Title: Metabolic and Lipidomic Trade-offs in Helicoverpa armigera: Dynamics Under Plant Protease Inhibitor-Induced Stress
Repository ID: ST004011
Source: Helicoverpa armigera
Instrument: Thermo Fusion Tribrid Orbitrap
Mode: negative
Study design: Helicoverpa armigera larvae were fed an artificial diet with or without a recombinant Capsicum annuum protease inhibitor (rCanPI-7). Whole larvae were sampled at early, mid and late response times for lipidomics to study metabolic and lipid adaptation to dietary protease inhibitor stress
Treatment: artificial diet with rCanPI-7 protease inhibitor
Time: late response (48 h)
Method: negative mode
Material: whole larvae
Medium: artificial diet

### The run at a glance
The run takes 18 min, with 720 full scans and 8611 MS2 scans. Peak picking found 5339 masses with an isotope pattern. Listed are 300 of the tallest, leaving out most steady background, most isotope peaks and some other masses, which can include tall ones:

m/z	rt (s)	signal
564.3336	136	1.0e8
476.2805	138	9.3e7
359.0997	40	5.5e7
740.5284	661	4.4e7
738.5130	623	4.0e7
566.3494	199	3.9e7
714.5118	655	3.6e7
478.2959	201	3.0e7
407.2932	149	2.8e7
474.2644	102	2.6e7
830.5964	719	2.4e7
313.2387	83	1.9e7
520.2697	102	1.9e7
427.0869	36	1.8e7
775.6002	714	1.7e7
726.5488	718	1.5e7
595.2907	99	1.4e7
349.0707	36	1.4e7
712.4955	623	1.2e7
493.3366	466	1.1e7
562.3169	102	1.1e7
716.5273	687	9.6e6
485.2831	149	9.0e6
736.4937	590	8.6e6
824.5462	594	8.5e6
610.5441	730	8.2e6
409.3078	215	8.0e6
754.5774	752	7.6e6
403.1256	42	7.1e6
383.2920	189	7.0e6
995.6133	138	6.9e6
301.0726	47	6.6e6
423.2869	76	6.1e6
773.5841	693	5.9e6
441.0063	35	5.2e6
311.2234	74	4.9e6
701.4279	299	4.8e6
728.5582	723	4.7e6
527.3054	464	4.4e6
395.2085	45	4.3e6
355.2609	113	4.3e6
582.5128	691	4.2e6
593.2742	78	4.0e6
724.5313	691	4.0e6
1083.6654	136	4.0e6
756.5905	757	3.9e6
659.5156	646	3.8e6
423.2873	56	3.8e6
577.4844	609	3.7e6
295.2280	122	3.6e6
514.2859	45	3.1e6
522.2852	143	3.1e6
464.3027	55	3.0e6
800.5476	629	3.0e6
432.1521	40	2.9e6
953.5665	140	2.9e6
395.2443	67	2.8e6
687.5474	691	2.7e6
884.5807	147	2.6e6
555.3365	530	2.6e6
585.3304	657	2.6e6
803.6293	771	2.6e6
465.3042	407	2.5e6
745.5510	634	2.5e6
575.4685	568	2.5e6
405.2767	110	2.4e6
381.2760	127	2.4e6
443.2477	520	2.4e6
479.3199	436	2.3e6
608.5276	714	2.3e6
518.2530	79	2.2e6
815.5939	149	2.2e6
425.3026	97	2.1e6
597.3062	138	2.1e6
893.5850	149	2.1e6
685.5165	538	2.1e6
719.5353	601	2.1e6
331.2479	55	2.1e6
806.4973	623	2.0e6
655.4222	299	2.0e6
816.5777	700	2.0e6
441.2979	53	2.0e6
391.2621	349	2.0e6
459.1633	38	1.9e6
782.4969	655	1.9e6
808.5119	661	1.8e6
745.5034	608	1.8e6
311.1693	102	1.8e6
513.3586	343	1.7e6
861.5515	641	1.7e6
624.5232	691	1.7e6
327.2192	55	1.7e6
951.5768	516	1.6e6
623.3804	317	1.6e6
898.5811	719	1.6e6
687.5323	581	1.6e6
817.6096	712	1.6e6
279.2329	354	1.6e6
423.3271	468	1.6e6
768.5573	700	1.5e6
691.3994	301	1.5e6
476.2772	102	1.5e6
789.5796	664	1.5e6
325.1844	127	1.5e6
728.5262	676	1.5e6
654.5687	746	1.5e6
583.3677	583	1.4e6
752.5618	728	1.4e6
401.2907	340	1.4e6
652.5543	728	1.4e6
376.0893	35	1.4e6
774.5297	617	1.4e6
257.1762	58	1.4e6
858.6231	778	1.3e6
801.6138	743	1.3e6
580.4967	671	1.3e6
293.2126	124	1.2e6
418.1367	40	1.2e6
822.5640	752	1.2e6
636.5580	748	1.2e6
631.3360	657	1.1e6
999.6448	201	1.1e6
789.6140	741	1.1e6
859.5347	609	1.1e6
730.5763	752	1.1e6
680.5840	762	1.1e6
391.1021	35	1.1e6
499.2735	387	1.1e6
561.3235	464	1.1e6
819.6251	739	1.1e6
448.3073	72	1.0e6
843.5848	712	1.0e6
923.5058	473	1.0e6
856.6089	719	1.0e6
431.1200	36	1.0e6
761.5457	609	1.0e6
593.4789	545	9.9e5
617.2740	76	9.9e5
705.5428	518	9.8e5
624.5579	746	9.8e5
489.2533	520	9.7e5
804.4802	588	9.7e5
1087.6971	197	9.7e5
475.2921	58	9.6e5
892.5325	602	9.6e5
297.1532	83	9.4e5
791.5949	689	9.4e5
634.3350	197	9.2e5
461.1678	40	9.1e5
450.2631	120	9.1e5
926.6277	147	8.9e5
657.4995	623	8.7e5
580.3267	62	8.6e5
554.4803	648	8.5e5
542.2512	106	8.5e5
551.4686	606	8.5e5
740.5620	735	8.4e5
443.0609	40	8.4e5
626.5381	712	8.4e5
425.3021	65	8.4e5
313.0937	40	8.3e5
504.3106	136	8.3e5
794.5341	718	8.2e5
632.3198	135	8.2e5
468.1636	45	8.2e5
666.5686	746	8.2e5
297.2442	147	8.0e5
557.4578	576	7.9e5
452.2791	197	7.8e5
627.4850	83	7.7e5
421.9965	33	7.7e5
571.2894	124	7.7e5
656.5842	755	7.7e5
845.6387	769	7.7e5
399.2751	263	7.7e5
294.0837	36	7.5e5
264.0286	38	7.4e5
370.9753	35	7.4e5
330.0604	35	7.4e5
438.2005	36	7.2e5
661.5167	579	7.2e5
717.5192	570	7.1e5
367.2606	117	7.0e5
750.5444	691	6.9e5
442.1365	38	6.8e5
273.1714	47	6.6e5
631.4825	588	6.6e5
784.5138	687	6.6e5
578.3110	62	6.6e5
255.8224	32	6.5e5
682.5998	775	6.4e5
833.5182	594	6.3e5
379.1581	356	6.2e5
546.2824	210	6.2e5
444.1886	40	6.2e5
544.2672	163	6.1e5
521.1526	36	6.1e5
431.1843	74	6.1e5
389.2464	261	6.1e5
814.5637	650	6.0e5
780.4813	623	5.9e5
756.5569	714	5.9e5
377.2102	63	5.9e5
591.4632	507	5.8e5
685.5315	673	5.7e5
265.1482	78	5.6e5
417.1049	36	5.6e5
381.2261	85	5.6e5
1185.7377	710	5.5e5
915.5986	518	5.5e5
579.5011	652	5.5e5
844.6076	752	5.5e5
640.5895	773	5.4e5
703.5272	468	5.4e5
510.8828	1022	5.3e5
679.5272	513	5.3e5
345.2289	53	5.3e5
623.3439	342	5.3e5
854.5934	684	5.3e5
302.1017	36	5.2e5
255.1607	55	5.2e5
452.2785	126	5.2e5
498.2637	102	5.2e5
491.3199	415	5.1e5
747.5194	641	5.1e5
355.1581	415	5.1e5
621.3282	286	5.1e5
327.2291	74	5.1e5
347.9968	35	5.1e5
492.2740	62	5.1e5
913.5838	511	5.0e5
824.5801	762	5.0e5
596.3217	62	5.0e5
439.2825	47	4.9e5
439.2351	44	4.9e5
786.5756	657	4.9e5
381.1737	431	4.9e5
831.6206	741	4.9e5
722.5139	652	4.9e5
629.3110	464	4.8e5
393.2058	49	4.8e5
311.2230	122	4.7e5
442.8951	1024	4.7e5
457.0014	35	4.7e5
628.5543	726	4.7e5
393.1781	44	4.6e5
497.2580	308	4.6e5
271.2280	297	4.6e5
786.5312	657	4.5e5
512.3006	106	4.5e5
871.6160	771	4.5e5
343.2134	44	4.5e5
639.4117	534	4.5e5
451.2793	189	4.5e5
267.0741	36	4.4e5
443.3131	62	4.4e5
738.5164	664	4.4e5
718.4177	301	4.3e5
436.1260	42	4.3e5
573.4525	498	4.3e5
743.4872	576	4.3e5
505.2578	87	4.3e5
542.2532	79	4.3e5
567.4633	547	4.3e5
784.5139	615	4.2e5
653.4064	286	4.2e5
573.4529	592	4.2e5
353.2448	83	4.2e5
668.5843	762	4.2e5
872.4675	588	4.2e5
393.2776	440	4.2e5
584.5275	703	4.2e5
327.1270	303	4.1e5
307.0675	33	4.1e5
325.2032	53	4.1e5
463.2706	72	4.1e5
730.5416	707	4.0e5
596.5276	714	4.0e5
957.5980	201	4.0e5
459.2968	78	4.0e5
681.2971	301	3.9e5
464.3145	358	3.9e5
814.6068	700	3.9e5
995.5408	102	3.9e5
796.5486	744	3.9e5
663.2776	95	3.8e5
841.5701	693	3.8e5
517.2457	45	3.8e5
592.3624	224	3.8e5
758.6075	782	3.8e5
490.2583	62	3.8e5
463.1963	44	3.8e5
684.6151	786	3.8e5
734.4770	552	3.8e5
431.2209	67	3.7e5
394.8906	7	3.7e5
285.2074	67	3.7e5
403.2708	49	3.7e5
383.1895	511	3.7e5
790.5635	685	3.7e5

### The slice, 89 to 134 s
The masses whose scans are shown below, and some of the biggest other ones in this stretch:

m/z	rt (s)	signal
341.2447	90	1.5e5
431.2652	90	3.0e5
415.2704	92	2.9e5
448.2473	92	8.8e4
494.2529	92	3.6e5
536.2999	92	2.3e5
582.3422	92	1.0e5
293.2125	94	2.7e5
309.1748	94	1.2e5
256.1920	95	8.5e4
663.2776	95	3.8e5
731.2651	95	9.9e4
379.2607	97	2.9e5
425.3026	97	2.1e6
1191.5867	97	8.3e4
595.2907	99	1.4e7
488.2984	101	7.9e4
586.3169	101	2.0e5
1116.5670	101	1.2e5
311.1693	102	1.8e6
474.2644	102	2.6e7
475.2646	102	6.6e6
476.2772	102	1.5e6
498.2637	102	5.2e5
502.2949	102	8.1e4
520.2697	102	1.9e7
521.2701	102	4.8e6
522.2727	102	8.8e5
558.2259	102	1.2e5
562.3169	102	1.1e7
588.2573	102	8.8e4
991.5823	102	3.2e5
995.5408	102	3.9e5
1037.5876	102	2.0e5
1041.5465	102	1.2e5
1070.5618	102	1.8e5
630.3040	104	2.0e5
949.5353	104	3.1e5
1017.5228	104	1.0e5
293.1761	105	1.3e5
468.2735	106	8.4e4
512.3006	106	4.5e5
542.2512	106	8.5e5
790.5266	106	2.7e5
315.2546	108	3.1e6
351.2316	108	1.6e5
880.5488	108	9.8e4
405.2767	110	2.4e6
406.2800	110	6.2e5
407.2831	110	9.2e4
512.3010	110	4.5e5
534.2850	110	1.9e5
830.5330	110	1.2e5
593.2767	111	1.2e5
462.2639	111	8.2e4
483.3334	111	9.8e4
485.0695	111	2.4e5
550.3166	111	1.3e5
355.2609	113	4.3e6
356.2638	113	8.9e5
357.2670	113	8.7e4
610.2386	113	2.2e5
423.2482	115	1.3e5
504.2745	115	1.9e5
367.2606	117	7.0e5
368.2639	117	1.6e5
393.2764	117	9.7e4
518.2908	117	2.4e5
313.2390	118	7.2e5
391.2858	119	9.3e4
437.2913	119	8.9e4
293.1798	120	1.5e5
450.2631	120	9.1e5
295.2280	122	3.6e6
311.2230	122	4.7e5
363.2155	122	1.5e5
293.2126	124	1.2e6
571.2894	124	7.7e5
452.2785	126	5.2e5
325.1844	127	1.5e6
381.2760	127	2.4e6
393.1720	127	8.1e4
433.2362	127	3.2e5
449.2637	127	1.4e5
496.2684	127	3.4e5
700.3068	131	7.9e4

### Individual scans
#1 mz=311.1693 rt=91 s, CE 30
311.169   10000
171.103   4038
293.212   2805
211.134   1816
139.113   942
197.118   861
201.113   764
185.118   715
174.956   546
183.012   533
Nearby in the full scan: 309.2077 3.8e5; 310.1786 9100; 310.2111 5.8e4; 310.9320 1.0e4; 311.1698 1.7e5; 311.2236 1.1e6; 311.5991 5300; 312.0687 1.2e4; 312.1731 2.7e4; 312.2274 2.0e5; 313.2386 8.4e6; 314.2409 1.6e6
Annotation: Tentative composition C17H27O3S-. Confidence 0.77. The spectrum may be mixed.
Annotated peaks: 311.169: C17H27O3S- precursor; 211.134: C12H19O3- (loss of C5H8S); 197.118: C11H17O3- (loss of C6H10S); 185.118: C10H17O3- (loss of C7H10S); 183.012: C8H7O3S- (loss of C9H20); 171.103: C9H15O3- (loss of C8H12S); 139.113: C9H15O- (loss of C8H12O2S)

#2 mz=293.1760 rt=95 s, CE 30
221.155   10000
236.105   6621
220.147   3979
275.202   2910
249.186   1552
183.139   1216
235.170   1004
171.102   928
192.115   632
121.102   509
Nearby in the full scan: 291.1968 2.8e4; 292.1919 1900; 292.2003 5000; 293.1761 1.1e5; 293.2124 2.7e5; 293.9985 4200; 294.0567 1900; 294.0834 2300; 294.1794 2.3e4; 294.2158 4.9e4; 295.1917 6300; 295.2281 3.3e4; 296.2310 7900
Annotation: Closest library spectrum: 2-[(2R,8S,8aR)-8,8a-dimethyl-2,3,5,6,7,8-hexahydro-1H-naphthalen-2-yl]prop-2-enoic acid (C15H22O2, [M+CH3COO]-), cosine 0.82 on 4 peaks; too weak to name it. Formula candidates: C17H25O4- 0.86. If C17H25O4-: peaks explained: 249.186 C16H25O2-, 235.170 C15H23O2-, 221.155 C14H21O2-, 183.139 C11H19O2-, 171.102 C9H15O3-, 121.102 C9H13-. The spectrum may be mixed.

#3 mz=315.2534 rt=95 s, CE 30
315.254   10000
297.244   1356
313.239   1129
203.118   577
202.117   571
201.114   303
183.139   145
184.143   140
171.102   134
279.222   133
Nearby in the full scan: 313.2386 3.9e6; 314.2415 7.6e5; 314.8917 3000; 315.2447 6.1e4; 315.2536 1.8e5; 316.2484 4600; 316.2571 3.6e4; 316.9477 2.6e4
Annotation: Ion formula C18H35O4-; adduct and structure open. This scan alone may not settle the call.

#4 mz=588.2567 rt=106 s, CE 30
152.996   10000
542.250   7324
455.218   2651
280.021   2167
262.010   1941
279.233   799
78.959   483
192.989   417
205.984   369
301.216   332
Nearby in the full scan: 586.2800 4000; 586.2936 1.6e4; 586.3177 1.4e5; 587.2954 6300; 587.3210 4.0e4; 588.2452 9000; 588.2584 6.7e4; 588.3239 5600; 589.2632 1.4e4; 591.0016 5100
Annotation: Ion formula C25H44NNaO11P-; adduct and structure open. This ion alone may not settle the call. Confidence 0.91.
Annotated peaks: 542.250: C24H42NNaO9P- (loss of CH2O2); 279.233: C18H31O2-; 262.010: C6H10NNaO7P-; 192.989: C3H7NaO6P-; 78.959: O3P-

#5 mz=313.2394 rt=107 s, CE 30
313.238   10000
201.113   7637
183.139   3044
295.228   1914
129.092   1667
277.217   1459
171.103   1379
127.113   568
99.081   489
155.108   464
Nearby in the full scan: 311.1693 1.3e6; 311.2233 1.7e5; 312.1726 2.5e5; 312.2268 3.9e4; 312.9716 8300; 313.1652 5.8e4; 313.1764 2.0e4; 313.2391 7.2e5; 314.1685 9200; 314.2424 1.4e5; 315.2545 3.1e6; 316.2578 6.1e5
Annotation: Ion formula C18H33O4-; adduct and structure open. Confidence 1.00. Class: Fatty Acyls.
Annotated peaks: 313.238: C18H33O4- precursor; 295.228: C18H31O3- (loss of H2O); 277.217: C18H29O2- (loss of 2 H2O); 201.113: C10H17O4- (loss of C8H16); 183.139: C11H19O2- (loss of C7H14O2); 171.103: C9H15O3- (loss of C9H18O); 155.108: C9H15O2- (loss of C9H18O2); 129.092: C7H13O2- (loss of C11H20O2); 127.113: C8H15O- (loss of C10H18O3); 99.081: C6H11O-

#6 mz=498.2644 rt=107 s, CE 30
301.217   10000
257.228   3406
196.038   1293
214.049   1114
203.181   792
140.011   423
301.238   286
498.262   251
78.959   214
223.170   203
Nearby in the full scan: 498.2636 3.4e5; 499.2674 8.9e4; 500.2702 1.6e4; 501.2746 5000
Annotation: Level 3: LPE 20:5 | C25H42NO7P | [M-H]-.
Annotated peaks: 498.262: C25H41NO7P- precursor; 301.217: C20H29O2- (loss of C5H12NO5P); 257.228: C19H29-; 214.049: C5H13NO6P-; 203.181: C15H23-; 196.038: C5H11NO5P-; 140.011: C2H7NO4P-

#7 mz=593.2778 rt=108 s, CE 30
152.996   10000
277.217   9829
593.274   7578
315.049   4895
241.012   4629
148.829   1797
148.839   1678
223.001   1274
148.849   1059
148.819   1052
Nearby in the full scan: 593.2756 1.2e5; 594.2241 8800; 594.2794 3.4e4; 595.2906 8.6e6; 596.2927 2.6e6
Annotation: [M-H]- of LPI 18:3, C27H47O12P. Confidence 0.92.
Annotated peaks: 593.274: C27H46O12P- precursor; 277.217: C18H29O2-; 241.012: C6H10O8P-; 223.001: C6H8O7P-; 152.996: C3H6O5P-

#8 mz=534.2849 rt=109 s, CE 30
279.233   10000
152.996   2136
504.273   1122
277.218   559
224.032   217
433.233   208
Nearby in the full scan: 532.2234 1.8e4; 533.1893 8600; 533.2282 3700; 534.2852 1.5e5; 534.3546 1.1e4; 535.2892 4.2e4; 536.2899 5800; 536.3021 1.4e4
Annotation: Ion formula C23H46NNaO9P-; adduct and structure open. This ion alone may not settle the call. Confidence 0.95.
Annotated peaks: 504.273: C22H44NNaO8P- (loss of CH2O); 279.233: C18H31O2-; 277.218: C18H29O2-

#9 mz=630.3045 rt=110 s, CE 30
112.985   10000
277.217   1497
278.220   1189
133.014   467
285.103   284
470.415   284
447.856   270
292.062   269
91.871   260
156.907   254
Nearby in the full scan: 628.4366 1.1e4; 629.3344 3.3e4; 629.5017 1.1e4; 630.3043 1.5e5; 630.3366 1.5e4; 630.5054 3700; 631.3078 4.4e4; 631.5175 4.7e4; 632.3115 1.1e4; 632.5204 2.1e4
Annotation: Ion formula C28H50NNaO11P-; adduct and structure open. This ion alone may not settle the call. Confidence 0.98.
Annotated peaks: 277.217: C18H29O2-; 133.014: C4H5O5-; 112.985: C2H2NaO4-

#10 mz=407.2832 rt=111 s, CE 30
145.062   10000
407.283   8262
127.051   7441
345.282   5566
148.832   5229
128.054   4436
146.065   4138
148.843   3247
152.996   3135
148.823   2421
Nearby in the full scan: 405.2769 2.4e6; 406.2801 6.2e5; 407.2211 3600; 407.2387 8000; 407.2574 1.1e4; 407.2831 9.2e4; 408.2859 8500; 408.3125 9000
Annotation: Tentative composition C23H37N2O4-. The selected precursor is its M+2 isotope peak.

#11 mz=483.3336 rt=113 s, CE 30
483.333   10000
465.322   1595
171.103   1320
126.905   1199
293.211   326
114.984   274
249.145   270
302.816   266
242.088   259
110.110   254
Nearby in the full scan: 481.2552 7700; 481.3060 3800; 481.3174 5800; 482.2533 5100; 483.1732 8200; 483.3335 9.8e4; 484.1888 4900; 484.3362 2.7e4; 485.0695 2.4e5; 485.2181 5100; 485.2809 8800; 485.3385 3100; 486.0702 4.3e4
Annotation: C27H47O7-; most likely C27H48O7 as [M-H]-. No structure assigned. Confidence 0.90.
Annotated peaks: 483.333: C27H47O7- precursor; 465.322: C27H45O6- (loss of H2O); 293.211: C18H29O3- (loss of C9H18O4); 171.103: C9H15O3-

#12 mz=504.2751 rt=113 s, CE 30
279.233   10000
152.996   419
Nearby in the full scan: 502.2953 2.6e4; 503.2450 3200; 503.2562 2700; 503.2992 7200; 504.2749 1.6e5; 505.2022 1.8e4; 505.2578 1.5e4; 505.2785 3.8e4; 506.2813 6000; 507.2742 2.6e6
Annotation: C24H43NO8P-; most likely C24H44NO8P as [M-H]-. No structure assigned. Confidence 0.99. Class: Glycerophospholipids.
Annotated peaks: 279.233: C18H31O2-; 152.996: C3H6O5P-
Candidates for C24H44NO8P [M-H]-, with the chance of each: CCCCCC=CCC=CCCCCCCCC(=O)OCC(O)COP(=O)(O)OCCNC=O (in silico), p=0.18; CCCCC=CCC=CCCCCCCCC(=O)NCCOP(=O)(O)OCC(O)COC(C)=O, p=0.06; something else, p=0.76

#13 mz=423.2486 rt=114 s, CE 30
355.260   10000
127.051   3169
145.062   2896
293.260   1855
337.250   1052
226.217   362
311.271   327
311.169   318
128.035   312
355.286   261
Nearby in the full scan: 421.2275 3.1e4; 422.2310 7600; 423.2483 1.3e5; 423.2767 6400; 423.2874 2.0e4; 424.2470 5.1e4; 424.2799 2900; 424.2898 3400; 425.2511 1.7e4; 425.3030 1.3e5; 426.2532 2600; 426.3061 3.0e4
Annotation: [M-H+HCOONa]- of C19H36N2O4; probably Gln-C14:0, CCCCCCCCCCCCCC(=O)NC(CCC(N)=O)C(=O)O or a near isomer. This ion alone may not settle the call. Confidence 0.77.
Annotated peaks: 293.260: C18H33N2O- (loss of C2H3NaO5); 145.062: C5H9N2O3-; 127.051: C5H7N2O2-

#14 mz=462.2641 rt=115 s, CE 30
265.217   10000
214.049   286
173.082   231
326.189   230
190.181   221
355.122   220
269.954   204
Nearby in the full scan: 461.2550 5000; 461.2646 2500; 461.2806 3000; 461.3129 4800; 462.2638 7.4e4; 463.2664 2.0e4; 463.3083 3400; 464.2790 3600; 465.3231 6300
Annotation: Fragments are those of a lysophosphatidylethanolamine. Mass fits LPE 17:2, C22H42NO7P, as [M-H]-.
Annotated peaks: 265.217: C17H29O2- (loss of C5H12NO5P)

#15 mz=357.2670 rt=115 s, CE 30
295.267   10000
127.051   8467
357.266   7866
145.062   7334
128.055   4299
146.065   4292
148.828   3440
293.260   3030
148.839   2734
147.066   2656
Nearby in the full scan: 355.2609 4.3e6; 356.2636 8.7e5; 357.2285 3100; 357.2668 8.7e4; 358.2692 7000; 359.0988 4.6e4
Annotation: Tentative composition C19H35N2O4-. The selected precursor is its M+2 isotope peak.

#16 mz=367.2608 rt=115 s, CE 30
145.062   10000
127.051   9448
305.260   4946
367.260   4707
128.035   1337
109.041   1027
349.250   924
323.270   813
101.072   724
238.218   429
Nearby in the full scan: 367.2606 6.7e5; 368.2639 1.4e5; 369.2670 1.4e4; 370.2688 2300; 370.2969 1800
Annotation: Tentatively the lipid FA 15:1 amide of glutamine (C20H36N2O4, [M-H]-). Confidence 0.62.
Annotated peaks: 367.260: C20H35N2O4- precursor; 349.250: C20H33N2O3- (loss of H2O); 323.270: C19H35N2O2- (loss of CO2); 305.260: C19H33N2O- (loss of CH2O3); 238.218: C15H28NO- (loss of C5H7NO3); 145.062: C5H9N2O3-; 128.035: C5H6NO3-; 127.051: C5H7N2O2-; 109.041: C5H5N2O-; 101.072: C4H9N2O-

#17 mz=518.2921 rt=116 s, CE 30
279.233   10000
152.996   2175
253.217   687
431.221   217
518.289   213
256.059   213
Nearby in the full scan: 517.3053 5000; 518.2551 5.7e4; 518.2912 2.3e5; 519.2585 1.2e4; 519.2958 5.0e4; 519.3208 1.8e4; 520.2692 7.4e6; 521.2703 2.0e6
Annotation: C25H45NO8P-; most likely C25H46NO8P as [M-H]-. No structure assigned. Confidence 0.97.
Annotated peaks: 518.289: C25H45NO8P- precursor; 279.233: C18H31O2-; 253.217: C16H29O2-; 152.996: C3H6O5P-
Candidates for C25H46NO8P [M-H]-, with the chance of each: CCCCCC=CCC=CCCCCCCCC(=O)OCC(O)COP(=O)(O)OCCNC(C)=O, p=0.42; CCCCCC=CCC=CCCCCCCCC(=O)OC(CO)COP(=O)(O)OCCNC(C)=O (in silico), p=0.04; something else, p=0.54

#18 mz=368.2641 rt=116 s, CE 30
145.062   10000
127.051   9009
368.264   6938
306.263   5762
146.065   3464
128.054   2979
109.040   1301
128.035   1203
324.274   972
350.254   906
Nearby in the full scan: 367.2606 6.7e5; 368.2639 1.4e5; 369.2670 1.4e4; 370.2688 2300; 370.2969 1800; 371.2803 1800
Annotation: Tentatively the lipid FA 15:1 amide of glutamine (C20H36N2O4, [M-H]-). The selected precursor is its M+1 isotope peak. Confidence 0.57.

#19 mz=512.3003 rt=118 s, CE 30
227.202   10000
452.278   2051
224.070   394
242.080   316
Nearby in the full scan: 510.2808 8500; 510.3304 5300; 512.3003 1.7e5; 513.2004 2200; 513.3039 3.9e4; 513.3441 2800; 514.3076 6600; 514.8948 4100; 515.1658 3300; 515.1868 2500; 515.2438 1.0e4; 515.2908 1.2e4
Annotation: Fragments are those of a lysophosphatidylcholine. Mass fits LPC 14:0, C22H46NO7P, as [M+HCOO]-.
Annotated peaks: 452.278: C21H43NO7P- (loss of C2H4O2); 227.202: C14H27O2-

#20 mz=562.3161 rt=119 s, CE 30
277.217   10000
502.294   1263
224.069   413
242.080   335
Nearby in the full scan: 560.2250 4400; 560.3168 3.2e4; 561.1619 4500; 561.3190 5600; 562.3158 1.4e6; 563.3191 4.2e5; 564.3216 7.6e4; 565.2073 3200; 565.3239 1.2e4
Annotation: Fragments are those of a lysophosphatidylcholine. Mass fits LPC 18:3, C26H48NO7P, as [M+HCOO]-.
Annotated peaks: 502.294: C25H45NO7P- (loss of C2H4O2); 277.217: C18H29O2-; 224.069: C7H15NO5P-

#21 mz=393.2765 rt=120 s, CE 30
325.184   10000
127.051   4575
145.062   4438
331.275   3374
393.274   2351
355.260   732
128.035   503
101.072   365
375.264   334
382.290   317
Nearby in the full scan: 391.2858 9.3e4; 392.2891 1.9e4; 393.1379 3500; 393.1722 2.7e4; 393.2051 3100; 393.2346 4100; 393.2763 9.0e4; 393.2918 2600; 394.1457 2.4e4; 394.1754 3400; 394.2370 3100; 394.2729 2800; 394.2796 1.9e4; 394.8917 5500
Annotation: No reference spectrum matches. No confident formula.

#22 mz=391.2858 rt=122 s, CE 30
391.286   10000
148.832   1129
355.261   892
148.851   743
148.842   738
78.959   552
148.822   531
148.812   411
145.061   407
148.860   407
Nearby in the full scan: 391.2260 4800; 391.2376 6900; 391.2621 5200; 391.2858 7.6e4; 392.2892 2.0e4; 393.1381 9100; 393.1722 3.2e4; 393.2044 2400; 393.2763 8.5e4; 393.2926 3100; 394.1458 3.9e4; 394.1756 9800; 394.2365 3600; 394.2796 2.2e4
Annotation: Tentative composition C24H39O4-. This scan alone may not settle the call.

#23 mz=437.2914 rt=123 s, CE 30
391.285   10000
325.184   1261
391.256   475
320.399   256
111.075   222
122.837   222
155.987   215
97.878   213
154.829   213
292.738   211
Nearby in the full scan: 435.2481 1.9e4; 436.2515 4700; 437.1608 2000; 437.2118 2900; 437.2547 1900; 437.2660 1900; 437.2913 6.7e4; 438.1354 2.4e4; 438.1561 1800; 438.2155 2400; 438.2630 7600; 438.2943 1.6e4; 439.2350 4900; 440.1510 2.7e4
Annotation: Ion formula C25H41O6-; adduct and structure open. This scan alone may not settle the call. Confidence 0.97.
Annotated peaks: 391.285: C24H39O4- (loss of CH2O2)

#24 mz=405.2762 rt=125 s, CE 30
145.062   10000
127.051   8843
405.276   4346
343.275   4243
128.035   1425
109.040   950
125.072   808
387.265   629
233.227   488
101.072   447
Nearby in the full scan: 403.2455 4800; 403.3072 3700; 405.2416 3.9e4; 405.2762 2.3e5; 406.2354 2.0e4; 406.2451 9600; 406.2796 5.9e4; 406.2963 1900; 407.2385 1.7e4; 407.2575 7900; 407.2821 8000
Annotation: Probably FA 18:3 amide of glutamine, C23H38N2O4, as [M-H]-. Confidence 0.73.
Annotated peaks: 405.276: C23H37N2O4- precursor; 387.265: C23H35N2O3- (loss of H2O); 343.275: C22H35N2O- (loss of CH2O3); 233.227: C17H29- (loss of C6H8N2O4); 145.062: C5H9N2O3-; 128.035: C5H6NO3-; 127.051: C5H7N2O2-; 125.072: C6H9N2O-; 109.040: C5H5N2O-; 101.072: C4H9N2O-

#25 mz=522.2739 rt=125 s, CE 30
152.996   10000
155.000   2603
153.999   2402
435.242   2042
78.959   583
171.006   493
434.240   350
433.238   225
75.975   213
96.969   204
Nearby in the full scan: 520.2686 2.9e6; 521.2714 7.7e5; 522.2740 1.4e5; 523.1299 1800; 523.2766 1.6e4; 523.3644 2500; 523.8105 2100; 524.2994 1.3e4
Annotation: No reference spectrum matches. Formula candidates: C24H46NO7P2- 0.28.

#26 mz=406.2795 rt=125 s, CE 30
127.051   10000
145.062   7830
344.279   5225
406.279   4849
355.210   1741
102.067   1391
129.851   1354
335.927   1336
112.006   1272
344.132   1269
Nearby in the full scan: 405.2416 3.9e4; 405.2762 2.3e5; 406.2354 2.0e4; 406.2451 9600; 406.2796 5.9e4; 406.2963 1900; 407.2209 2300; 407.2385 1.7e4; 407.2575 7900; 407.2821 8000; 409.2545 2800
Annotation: Tentatively the lipid FA 18:3 amide of glutamine (C23H38N2O4, [M-H]-). The selected precursor is its M+1 isotope peak. Confidence 0.67.

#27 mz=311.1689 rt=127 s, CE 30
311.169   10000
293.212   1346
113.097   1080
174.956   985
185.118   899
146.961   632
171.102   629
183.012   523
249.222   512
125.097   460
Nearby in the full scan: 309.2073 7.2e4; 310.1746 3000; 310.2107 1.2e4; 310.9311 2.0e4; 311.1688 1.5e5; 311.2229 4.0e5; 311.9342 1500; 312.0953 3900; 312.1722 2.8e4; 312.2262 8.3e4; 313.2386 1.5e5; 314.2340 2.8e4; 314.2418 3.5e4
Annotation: C17H27O3S-; most likely C17H28O3S as [M-H]-. No structure assigned. Confidence 0.88. Class: Benzene and substituted derivatives. This scan alone may not settle the call. The spectrum may be mixed.
Annotated peaks: 311.169: C17H27O3S- precursor; 185.118: C10H17O3- (loss of C7H10S); 183.012: C8H7O3S- (loss of C9H20); 171.102: C9H15O3- (loss of C8H12S); 125.097: C8H13O- (loss of C9H14O2S); 113.097: C7H13O- (loss of C10H14O2S)

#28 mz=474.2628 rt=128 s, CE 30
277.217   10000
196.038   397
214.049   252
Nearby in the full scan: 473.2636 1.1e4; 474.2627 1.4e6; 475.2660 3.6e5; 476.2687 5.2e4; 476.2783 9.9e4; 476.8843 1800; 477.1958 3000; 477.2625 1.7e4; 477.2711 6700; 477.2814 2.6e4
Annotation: C21H42NNaO7P-; most likely C21H44NO7P as [M+Na-2H]-. No structure assigned. This ion alone may not settle the call. Confidence 0.88.
Annotated peaks: 277.217: C18H29O2-

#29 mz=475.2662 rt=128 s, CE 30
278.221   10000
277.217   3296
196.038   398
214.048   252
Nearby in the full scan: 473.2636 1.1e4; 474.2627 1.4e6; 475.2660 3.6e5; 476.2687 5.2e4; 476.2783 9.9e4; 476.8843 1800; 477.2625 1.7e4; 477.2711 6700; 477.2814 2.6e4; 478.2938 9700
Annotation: Ion formula C23H41NO7P-; adduct and structure open. The selected precursor is its M+1 isotope peak.

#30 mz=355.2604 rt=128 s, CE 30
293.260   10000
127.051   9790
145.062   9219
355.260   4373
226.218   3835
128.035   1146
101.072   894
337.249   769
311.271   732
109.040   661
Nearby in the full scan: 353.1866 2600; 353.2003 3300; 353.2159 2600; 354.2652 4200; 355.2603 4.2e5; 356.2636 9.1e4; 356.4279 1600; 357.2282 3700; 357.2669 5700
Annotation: This mass peaks at the same time as that of scan 13, and the two masses fit one molecule, C19H36N2O4, as [M-H+HCOONa]- there and [M-H]- here. [M-H]- of C19H36N2O4; probably Gln-C14:0, CCCCCCCCCCCCCC(=O)NC(CCC(N)=O)C(=O)O or a near isomer. Confidence 0.83.
Annotated peaks: 355.260: C19H35N2O4- precursor; 337.249: C19H33N2O3- (loss of H2O); 311.271: C18H35N2O2- (loss of CO2); 293.260: C18H33N2O- (loss of CH2O3); 226.218: C14H28NO- (loss of C5H7NO3); 145.062: C5H9N2O3-; 128.035: C5H6NO3-; 127.051: C5H7N2O2-; 109.040: C5H5N2O-; 101.072: C4H9N2O-

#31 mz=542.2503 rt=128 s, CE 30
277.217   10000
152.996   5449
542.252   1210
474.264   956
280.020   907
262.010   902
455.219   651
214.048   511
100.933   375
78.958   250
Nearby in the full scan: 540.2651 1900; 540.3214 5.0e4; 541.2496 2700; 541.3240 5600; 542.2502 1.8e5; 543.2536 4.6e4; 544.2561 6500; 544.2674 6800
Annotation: Tentatively the lipid LPE 18:3 (C23H42NO7P, [M-H+HCOONa]-). This ion alone may not settle the call. Confidence 0.68.
Annotated peaks: 542.252: C24H42NNaO9P- precursor; 280.020: C6H12NNaO8P-; 277.217: C18H29O2-; 262.010: C6H10NNaO7P-

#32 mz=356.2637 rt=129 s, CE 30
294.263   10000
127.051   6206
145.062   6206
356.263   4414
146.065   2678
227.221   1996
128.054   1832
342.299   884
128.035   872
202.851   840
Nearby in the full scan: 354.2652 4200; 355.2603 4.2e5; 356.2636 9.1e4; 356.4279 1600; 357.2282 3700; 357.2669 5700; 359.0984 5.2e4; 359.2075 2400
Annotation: Ion formula C19H35N2O4-; adduct and structure open. The selected precursor is its M+1 isotope peak.

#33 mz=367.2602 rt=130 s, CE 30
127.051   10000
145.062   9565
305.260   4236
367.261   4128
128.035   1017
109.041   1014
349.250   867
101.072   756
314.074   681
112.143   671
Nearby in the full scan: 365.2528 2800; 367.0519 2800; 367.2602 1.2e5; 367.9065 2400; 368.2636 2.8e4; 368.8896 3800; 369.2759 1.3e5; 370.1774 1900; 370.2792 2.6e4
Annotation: Tentatively the lipid FA 15:1 amide of glutamine (C20H36N2O4, [M-H]-). Confidence 0.61.
Annotated peaks: 367.261: C20H35N2O4- precursor; 349.250: C20H33N2O3- (loss of H2O); 305.260: C19H33N2O- (loss of CH2O3); 145.062: C5H9N2O3-; 128.035: C5H6NO3-; 127.051: C5H7N2O2-; 109.041: C5H5N2O-; 101.072: C4H9N2O-

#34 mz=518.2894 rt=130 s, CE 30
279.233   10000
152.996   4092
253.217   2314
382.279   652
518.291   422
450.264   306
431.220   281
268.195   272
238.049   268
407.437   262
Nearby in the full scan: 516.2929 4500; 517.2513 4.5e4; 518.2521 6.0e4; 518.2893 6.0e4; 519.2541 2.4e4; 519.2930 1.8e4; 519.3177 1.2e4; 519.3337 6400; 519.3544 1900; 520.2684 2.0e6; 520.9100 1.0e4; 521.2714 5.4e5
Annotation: Probably PE 20:2, C25H46NO8P, as [M-H]-. Confidence 0.79. The spectrum may be mixed.
Annotated peaks: 518.291: C25H45NO8P- precursor; 279.233: C18H31O2-; 253.217: C16H29O2-; 152.996: C3H6O5P-

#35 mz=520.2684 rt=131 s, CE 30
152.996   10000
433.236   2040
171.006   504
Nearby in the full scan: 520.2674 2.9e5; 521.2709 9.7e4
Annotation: Appears at about the same time as scan 31, and the two masses fit one molecule, C23H42NO7P, as [M-H+HCOONa]- there and [M+HCOO]- here. Going by this scan only: LPS 18:2, C24H44NO9P, [M-H]- (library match).
Annotated peaks: 433.236: C21H38O7P- (loss of C3H5NO2); 171.006: C3H8O6P-; 152.996: C3H6O5P-

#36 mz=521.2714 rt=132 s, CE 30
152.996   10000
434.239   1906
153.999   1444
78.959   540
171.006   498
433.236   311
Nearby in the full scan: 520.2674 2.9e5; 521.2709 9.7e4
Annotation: Ion formula C24H43NO9P-; adduct and structure open. Confidence 0.96. Class: Glycerophospholipids. The selected precursor is its M+1 isotope peak.

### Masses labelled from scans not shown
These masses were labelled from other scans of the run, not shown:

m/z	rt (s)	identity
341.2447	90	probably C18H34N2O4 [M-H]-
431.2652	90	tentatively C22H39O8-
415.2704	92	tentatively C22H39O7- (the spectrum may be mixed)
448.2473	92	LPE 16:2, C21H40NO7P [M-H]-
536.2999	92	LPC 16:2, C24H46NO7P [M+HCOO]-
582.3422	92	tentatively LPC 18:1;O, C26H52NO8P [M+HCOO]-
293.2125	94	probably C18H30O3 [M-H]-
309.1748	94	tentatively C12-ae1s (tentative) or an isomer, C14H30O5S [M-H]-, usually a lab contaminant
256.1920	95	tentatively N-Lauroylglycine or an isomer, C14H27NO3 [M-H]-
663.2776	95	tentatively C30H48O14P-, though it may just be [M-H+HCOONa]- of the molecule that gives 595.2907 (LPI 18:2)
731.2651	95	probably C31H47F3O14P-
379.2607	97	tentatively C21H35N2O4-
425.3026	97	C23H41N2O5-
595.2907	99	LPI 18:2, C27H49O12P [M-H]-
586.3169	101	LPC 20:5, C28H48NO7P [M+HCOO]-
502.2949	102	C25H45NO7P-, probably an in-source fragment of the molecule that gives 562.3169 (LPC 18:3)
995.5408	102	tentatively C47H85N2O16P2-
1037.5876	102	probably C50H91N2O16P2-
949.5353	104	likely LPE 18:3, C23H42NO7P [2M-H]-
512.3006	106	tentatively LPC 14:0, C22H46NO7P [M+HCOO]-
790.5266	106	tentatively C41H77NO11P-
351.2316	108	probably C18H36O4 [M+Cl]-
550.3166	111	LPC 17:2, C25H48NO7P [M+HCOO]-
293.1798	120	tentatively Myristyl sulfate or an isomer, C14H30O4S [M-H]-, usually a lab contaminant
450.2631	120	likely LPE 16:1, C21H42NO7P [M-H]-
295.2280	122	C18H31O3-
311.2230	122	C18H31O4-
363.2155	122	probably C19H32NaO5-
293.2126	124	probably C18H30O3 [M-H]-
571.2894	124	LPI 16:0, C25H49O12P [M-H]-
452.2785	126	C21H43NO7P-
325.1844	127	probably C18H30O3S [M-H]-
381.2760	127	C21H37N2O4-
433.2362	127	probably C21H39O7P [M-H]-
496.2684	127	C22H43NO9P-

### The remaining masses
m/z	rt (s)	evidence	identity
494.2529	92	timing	probably [M+HCOO]- of the molecule that gives 448.2473 (LPE 16:2)
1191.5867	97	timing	probably [2M-H]- of the molecule that gives 595.2907 (LPI 18:2)
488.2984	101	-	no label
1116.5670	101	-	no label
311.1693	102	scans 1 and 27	probably C17H28O3S [M-H]- (the spectrum may be mixed)
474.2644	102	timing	probably [M-H]- of the molecule that gives 949.5353 (likely LPE 18:3)
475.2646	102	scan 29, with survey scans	probably an isotope peak of 474.2644
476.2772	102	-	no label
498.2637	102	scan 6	LPE 20:5, C25H42NO7P [M-H]-
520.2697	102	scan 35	putatively LPS 18:2, C24H44NO9P [M-H]-
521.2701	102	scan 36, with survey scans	probably an isotope peak of 520.2697
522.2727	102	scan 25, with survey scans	probably an isotope peak of 520.2697
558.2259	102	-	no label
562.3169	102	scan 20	LPC 18:3, C26H48NO7P [M+HCOO]-
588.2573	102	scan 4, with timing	probably [M-H+HCOONa]- of the molecule that gives 520.2697 (putatively LPS 18:2)
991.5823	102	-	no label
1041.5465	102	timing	probably [2M-H]- of the molecule that gives 520.2697 (putatively LPS 18:2)
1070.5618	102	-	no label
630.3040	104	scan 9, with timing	probably [M+HCOO+HCOONa]- of the molecule that gives 562.3169 (LPC 18:3)
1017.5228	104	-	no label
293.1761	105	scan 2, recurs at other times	no label (perhaps background, or a peak's tail)
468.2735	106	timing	probably [M+NO3]- of the molecule that gives 405.2767 (likely FA 18:3 amide of glutamine)
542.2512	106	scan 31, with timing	tentatively LPE 18:3, C23H42NO7P [M-H+HCOONa]-, though it may just be [M+Na-2H]- of the molecule that gives 520.2697 (putatively LPS 18:2)
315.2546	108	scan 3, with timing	probably [M-H]- of the molecule that gives 351.2316 (C18H36O4)
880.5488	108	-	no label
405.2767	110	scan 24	likely FA 18:3 amide of glutamine, C23H38N2O4 [M-H]-
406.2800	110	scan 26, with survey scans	probably an isotope peak of 405.2767
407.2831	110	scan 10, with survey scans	probably an isotope peak of 405.2767
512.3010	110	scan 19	LPC 14:0, C22H46NO7P [M+HCOO]-
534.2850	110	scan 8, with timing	probably [M-H+HCOONa]- of the molecule that gives 512.3010 (LPC 14:0)
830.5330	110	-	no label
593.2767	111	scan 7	LPI 18:3, C27H47O12P [M-H]-
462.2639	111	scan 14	LPE 17:2, C22H42NO7P [M-H]-
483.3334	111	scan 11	probably C27H48O7 [M-H]-
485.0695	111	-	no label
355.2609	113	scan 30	likely Gln-C14:0 or an isomer, C19H36N2O4 [M-H]-
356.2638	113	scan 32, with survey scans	probably an isotope peak of 355.2609
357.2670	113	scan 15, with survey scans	probably an isotope peak of 355.2609
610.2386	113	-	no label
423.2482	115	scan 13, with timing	probably [M-H+HCOONa]- of the molecule that gives 355.2609 (likely Gln-C14:0 or an isomer)
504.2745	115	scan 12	probably C24H44NO8P [M-H]-
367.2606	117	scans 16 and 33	tentatively FA 15:1 amide of glutamine, C20H36N2O4 [M-H]-
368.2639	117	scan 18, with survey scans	probably an isotope peak of 367.2606
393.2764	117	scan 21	no label
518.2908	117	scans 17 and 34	likely PE 20:2, C25H46NO8P [M-H]- (the spectrum may be mixed)
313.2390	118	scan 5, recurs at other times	C18H33O4- (perhaps background, or a peak's tail)
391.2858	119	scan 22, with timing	C24H39O4-, probably an in-source fragment of the molecule that gives 437.2913 (C25H41O6-)
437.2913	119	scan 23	probably C25H41O6-
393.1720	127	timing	probably [M-H+HCOONa]- of the molecule that gives 325.1844 (C18H30O3S)
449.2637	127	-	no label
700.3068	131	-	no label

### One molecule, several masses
- At 92 s, 2 masses probably come from one molecule, LPE 16:2 (C21H40NO7P): 448.2473 [M-H]- and 494.2529 [M+HCOO]-.
- At 99 s, 2 masses probably come from one molecule, LPI 18:2 (C27H49O12P): 595.2907 [M-H]- and 1191.5867 [2M-H]-.
- At 102 s, 3 masses probably come from one molecule, putatively LPS 18:2 (C24H44NO9P): 520.2697 [M-H]-, 588.2573 [M-H+HCOONa]- and 1041.5465 [2M-H]-.
- At 102 s, 3 masses probably come from one molecule, LPC 18:3 (C26H48NO7P): 562.3169 [M+HCOO]-, 630.3040 [M+HCOO+HCOONa]- and 502.2949 fragment.
- At 104 s, 2 masses probably come from one molecule, likely LPE 18:3 (C23H42NO7P): 949.5353 [2M-H]- and 474.2644 [M-H]-.
- At 108 s, 2 masses probably come from one molecule, C18H36O4: 351.2316 [M+Cl]- and 315.2546 [M-H]-.
- At 110 s, 2 masses probably come from one molecule, likely FA 18:3 amide of glutamine (C23H38N2O4): 405.2767 [M-H]- and 468.2735 [M+NO3]-.
- At 110 s, 2 masses probably come from one molecule, LPC 14:0 (C22H46NO7P): 512.3010 [M+HCOO]- and 534.2850 [M-H+HCOONa]-.
- At 113 s, 2 masses probably come from one molecule, likely Gln-C14:0 or an isomer (C19H36N2O4): 355.2609 [M-H]- and 423.2482 [M-H+HCOONa]-.
- At 127 s, 2 masses probably come from one molecule, C18H30O3S: 325.1844 [M-H]- and 393.1720 [M-H+HCOONa]-.